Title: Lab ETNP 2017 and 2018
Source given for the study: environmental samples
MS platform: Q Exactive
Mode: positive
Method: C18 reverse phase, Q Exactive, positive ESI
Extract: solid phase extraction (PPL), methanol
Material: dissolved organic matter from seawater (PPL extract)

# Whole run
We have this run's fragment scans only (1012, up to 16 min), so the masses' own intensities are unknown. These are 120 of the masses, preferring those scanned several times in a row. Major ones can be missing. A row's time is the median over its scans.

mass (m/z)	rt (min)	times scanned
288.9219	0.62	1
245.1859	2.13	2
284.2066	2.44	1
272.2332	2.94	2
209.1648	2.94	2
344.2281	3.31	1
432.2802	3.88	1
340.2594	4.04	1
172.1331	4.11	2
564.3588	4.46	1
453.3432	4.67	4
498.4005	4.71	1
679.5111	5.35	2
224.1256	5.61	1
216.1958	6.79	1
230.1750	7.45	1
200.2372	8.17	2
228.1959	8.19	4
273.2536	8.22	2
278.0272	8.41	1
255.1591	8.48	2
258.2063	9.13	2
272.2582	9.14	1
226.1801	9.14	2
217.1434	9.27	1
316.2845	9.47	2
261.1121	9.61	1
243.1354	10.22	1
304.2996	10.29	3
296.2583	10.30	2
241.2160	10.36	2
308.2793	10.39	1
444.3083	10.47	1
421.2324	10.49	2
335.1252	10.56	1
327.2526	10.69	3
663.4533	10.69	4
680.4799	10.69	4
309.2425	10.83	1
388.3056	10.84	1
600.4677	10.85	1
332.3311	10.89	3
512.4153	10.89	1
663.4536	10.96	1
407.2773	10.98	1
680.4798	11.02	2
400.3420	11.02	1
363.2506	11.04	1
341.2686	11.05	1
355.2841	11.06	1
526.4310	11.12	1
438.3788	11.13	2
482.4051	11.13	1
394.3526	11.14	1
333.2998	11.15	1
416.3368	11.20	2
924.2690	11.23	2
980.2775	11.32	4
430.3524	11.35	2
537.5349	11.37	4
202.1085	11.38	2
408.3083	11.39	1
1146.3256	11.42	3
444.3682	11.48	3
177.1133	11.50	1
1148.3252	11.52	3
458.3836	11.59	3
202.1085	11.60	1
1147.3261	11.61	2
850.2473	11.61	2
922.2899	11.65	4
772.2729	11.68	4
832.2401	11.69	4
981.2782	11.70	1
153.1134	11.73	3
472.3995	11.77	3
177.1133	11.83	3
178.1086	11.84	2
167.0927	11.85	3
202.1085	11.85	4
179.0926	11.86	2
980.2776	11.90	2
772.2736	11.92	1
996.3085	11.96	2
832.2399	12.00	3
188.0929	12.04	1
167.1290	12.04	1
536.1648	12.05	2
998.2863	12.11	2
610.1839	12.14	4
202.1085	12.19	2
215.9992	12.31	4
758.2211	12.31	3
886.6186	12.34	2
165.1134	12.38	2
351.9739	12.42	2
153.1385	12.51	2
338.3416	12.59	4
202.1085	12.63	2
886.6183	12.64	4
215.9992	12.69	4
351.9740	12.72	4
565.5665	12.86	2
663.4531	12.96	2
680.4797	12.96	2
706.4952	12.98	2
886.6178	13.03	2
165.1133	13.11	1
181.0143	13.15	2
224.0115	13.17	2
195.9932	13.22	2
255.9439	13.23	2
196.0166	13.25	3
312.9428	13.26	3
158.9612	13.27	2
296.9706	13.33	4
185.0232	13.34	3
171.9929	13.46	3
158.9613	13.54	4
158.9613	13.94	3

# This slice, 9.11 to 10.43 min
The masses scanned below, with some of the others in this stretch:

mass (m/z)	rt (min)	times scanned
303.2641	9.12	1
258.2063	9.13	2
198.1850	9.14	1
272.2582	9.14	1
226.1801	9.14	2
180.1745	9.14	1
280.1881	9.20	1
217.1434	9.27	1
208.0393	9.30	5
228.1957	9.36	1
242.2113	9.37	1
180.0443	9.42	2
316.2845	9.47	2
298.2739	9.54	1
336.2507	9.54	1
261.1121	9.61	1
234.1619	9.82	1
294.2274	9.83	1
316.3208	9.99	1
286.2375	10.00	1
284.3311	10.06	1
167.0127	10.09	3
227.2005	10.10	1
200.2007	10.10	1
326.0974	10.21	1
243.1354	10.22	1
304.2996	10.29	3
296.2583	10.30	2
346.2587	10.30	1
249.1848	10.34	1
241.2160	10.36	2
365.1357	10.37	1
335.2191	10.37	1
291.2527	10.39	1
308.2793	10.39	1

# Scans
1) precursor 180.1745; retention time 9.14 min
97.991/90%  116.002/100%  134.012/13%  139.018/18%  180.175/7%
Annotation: Ion formula C12H22N+; adduct and structure open. This scan alone may not settle the call. Some main peaks are unassigned, so the spectrum may be mixed.

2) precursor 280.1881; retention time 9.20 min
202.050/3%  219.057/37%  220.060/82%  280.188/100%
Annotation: Ion formula C14H27NNaO3+; adduct and structure open. Another ion of the same compound would help confirm this.

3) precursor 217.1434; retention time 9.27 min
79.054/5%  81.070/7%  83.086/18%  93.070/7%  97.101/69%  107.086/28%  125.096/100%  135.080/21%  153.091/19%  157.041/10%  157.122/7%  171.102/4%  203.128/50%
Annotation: Likely Dimethyl azelate, COC(=O)CCCCCCCC(=O)OC (C11H20O4, [M+H]+). Likely class: Fatty Acyls.
Fragment ions: 79.054 C6H7+ | 81.070 C6H9+ | 83.086 C6H11+ | 93.070 C7H9+ | 97.101 C7H13+ | 107.086 C8H11+ | 125.096 C8H13O+ (loss of C3H8O3) | 135.080 C9H11O+ | 153.091 C9H13O2+ | 157.122 C9H17O2+ (piece *CCCCCCCC(=O)OC) | 203.128 C10H19O4+ (loss of CH2)
Chance of each structure for C11H20O4 [M+H]+: Dimethyl azelate, COC(=O)CCCCCCCC(=O)OC, p=0.71 | 10-Methoxy-10-oxodecanoic acid, COC(=O)CCCCCCCCC(=O)O, p=0.04 | something else, p=0.25

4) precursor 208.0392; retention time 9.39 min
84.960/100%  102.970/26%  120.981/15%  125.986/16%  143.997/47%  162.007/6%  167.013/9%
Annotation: Likely calcium adduct ion: CaC7H10N3O2+.

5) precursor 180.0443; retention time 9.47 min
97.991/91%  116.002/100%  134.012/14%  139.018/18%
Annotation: Likely calcium adduct ion: CaC6H10N3O+.

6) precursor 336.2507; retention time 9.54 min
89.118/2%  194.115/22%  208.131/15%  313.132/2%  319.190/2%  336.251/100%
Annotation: Best ion formula, uncertain: C18H35NNaO3+.
Fragment ions: 194.115 C9H17NNaO2+ | 208.131 C10H19NNaO2+ | 336.251 precursor

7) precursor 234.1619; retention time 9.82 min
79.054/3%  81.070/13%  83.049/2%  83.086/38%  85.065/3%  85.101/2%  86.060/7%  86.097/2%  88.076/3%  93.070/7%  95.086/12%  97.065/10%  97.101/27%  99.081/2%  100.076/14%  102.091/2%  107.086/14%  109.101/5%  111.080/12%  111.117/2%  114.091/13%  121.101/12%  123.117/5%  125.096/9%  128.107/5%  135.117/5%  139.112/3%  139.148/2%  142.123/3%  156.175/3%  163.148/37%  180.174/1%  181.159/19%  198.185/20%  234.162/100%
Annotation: Tentatively 12-chlorododecanamide, NC(=O)CCCCCCCCCCCCl or a related isomer (C12H24ClNO, [M+H]+).
Fragment ions: 79.054 C6H7+ | 81.070 C6H9+ | 83.049 C5H7O+ | 83.086 C6H11+ | 85.065 C5H9O+ | 85.101 C6H13+ | 86.060 C4H8NO+ | 86.097 C5H12N+ | 88.076 C4H10NO+ | 93.070 C7H9+ | 95.086 C7H11+ | 97.065 C6H9O+ | 97.101 C7H13+ | 99.081 C6H11O+ | 100.076 C5H10NO+ | 102.091 C5H12NO+ | 107.086 C8H11+ | 109.101 C8H13+ | 111.080 C7H11O+ | 111.117 C8H15+ | 114.091 C6H12NO+ | 121.101 C9H13+ | 123.117 C9H15+ | 125.096 C8H13O+ | 128.107 C7H14NO+ | 139.148 C10H19+ (loss of C2H6ClNO) | 142.123 C8H16NO+ (loss of C4H9Cl) | 156.175 C10H22N+ (loss of C2H3ClO) | 198.185 C12H24NO+ (loss of HCl) | 234.162 precursor

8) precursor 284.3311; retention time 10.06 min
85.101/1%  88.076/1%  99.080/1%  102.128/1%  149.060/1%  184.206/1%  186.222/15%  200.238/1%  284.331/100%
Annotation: Best ion formula, uncertain: C19H42N+.
Fragment ions: 85.101 C6H13+ | 102.128 C6H16N+ | 184.206 C12H26N+ | 186.222 C12H28N+ (loss of C7H14) | 200.238 C13H30N+ (loss of C6H12) | 284.331 precursor

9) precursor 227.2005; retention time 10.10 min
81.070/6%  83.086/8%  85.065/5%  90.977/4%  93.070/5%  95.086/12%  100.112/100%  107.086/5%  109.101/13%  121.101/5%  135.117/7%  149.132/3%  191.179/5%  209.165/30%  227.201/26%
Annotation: Ion C14H27O2+, likely [M+H]+ of C14H26O2; structure open. Some main peaks are unassigned, so the spectrum may be mixed.

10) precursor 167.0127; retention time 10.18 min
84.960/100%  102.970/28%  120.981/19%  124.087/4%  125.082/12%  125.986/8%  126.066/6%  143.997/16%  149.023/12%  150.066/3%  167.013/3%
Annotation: Likely inorganic or metal-containing ion.

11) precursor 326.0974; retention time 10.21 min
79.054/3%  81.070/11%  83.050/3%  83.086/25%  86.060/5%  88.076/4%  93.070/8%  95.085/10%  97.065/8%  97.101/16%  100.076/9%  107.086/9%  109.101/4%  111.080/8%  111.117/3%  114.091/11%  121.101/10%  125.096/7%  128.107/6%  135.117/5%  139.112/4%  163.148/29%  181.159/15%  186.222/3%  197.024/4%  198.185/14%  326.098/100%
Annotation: Ranked ion formulas (unconfirmed): C16H21ClNO2S+ 0.59. The first would be C16H20ClNO2S as [M+H]+. Assuming C16H21ClNO2S+: fragments: 163.148 C12H19+, 139.112 C9H15O+, 135.117 C10H15+, 128.107 C7H14NO+, 125.096 C8H13O+, 121.101 C9H13+, 114.091 C6H12NO+, 111.117 C8H15+, 111.080 C7H11O+, 109.101 C8H13+, 107.086 C8H11+, 100.076 C5H10NO+, 97.101 C7H13+, 97.065 C6H9O+, 95.085 C7H11+, 93.070 C7H9+, 88.076 C4H10NO+, 86.060 C4H8NO+, 83.086 C6H11+, 83.050 C5H7O+, 81.070 C6H9+, 79.054 C6H7+.

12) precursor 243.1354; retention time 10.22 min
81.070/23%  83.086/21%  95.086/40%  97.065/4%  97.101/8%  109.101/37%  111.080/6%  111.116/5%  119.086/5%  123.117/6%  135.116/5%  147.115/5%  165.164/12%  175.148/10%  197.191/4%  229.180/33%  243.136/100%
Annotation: [M+Na]+ of C14H20O2; best candidate, uncertain: 2,6-Di-tert-butyl-1,4-benzoquinone, CC(C)(C)C1=CC(=O)C=C(C(C)(C)C)C1=O. Another ion of the same compound would help confirm this.
Fragment ions: 81.070 C6H9+ | 83.086 C6H11+ | 95.086 C7H11+ | 97.065 C6H9O+ | 97.101 C7H13+ | 109.101 C8H13+ | 111.080 C7H11O+ | 111.116 C8H15+ | 119.086 C9H11+ | 123.117 C9H15+ | 135.116 C10H15+ | 175.148 C13H19+ (loss of CHNaO2) | 243.136 precursor

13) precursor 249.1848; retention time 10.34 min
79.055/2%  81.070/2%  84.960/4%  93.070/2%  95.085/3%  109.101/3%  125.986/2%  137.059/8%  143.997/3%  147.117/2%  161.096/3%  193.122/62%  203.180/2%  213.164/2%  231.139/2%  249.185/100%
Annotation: Likely 3',5'-Bis(tert-butyl)-4'-hydroxyacetophenone, CC(=O)c1cc(C(C)(C)C)c(O)c(C(C)(C)C)c1 (C16H24O2, [M+H]+).
Fragment ions: 95.085 C7H11+ | 109.101 C8H13+ | 137.059 C8H9O2+ | 161.096 C11H13O+ (loss of C5H12O) | 193.122 C12H17O2+ (piece *c1cc(C(C)=O)cc(C(C)(C)C)c1O) | 249.185 precursor
Chance of each structure for C16H24O2 [M+H]+: 3',5'-Bis(tert-butyl)-4'-hydroxyacetophenone, CC(=O)c1cc(C(C)(C)C)c(O)c(C(C)(C)C)c1, p=0.76 | 1-(3,5-dibutyl-4-hydroxyphenyl)ethanone, CCCCc1cc(C(C)=O)cc(CCCC)c1O, p=0.05 | something else, p=0.19

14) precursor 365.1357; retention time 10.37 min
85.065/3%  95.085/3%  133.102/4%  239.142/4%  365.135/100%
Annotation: Best ion formula, uncertain: C20H22NaO5+. This scan alone may not settle the call.
Fragment ions: 85.065 C5H9O+ | 95.085 C7H11+ | 133.102 C10H13+ | 365.135 precursor

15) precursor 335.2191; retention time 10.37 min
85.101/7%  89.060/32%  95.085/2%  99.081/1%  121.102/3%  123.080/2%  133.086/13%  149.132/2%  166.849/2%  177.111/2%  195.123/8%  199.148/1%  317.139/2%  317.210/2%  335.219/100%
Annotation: Best ion formula, uncertain: C18H32NaO4+. This scan alone may not settle the call.
Fragment ions: 85.101 C6H13+ | 95.085 C7H11+ | 99.081 C6H11O+ | 121.102 C9H13+ | 123.080 C8H11O+ | 149.132 C11H17+ | 199.148 C15H19+ | 335.219 precursor

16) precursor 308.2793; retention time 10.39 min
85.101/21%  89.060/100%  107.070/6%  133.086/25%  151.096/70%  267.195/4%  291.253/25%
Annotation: Tentatively 2-[2-(2-decoxyethoxy)ethoxy]ethanol, CCCCCCCCCCOCCOCCOCCO or a related isomer (C16H34O4, [M+NH4]+). Likely class: Organooxygen compounds.
Fragment ions: 85.101 C6H13+ | 107.070 C4H11O3+ | 151.096 C6H15O4+ | 291.253 C16H35O4+ (loss of NH3)

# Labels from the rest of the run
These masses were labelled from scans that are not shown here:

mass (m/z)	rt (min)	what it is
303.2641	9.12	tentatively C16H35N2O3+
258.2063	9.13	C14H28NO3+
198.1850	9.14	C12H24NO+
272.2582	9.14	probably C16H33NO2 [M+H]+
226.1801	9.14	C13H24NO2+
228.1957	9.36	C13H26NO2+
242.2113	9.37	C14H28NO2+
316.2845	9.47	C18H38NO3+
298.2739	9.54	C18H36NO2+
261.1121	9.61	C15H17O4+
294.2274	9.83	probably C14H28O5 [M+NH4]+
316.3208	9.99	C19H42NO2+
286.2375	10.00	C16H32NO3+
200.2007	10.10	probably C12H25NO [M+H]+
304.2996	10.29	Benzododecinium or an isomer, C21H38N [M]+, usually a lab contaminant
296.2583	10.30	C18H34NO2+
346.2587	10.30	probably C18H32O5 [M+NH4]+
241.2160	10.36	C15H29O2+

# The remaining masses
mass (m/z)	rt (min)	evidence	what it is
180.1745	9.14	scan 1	probably C12H22N+ (the spectrum may be mixed)
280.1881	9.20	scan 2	probably C14H27NNaO3+
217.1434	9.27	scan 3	likely Dimethyl azelate, C11H20O4 [M+H]+
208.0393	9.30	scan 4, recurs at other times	probably a calcium adduct ion (perhaps background, or a peak's tail)
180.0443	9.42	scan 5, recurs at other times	probably a calcium adduct ion (perhaps background, or a peak's tail)
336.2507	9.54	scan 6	tentatively C18H35NNaO3+
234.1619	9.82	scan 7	tentatively 12-chlorododecanamide or an isomer, C12H24ClNO [M+H]+
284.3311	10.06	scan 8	tentatively C19H42N+
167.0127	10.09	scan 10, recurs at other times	probably an inorganic or metal-containing ion (perhaps background, or a peak's tail)
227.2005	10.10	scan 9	probably C14H26O2 [M+H]+ (the spectrum may be mixed)
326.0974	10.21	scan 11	unassigned
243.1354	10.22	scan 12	tentatively 2,6-Di-tert-butyl-1,4-benzoquinone, C14H20O2 [M+Na]+, usually a lab contaminant
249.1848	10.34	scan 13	likely 3',5'-Bis(tert-butyl)-4'-hydroxyacetophenone, C16H24O2 [M+H]+, usually a lab contaminant
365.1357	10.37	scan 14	tentatively C20H22NaO5+
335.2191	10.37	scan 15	tentatively C18H32NaO4+
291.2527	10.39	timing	probably [M+H]+ of the molecule that gives 308.2793 (tentatively 2-[2-(2-decoxyethoxy)ethoxy]ethanol or an isomer), usually a lab contaminant
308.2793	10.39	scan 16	tentatively 2-[2-(2-decoxyethoxy)ethoxy]ethanol or an isomer, C16H34O4 [M+NH4]+, usually a lab contaminant

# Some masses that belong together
- At 10.39 min, 2 masses probably come from one molecule, tentatively 2-[2-(2-decoxyethoxy)ethoxy]ethanol or an isomer (C16H34O4), usually a lab contaminant: 308.2793 [M+NH4]+ and 291.2527 [M+H]+.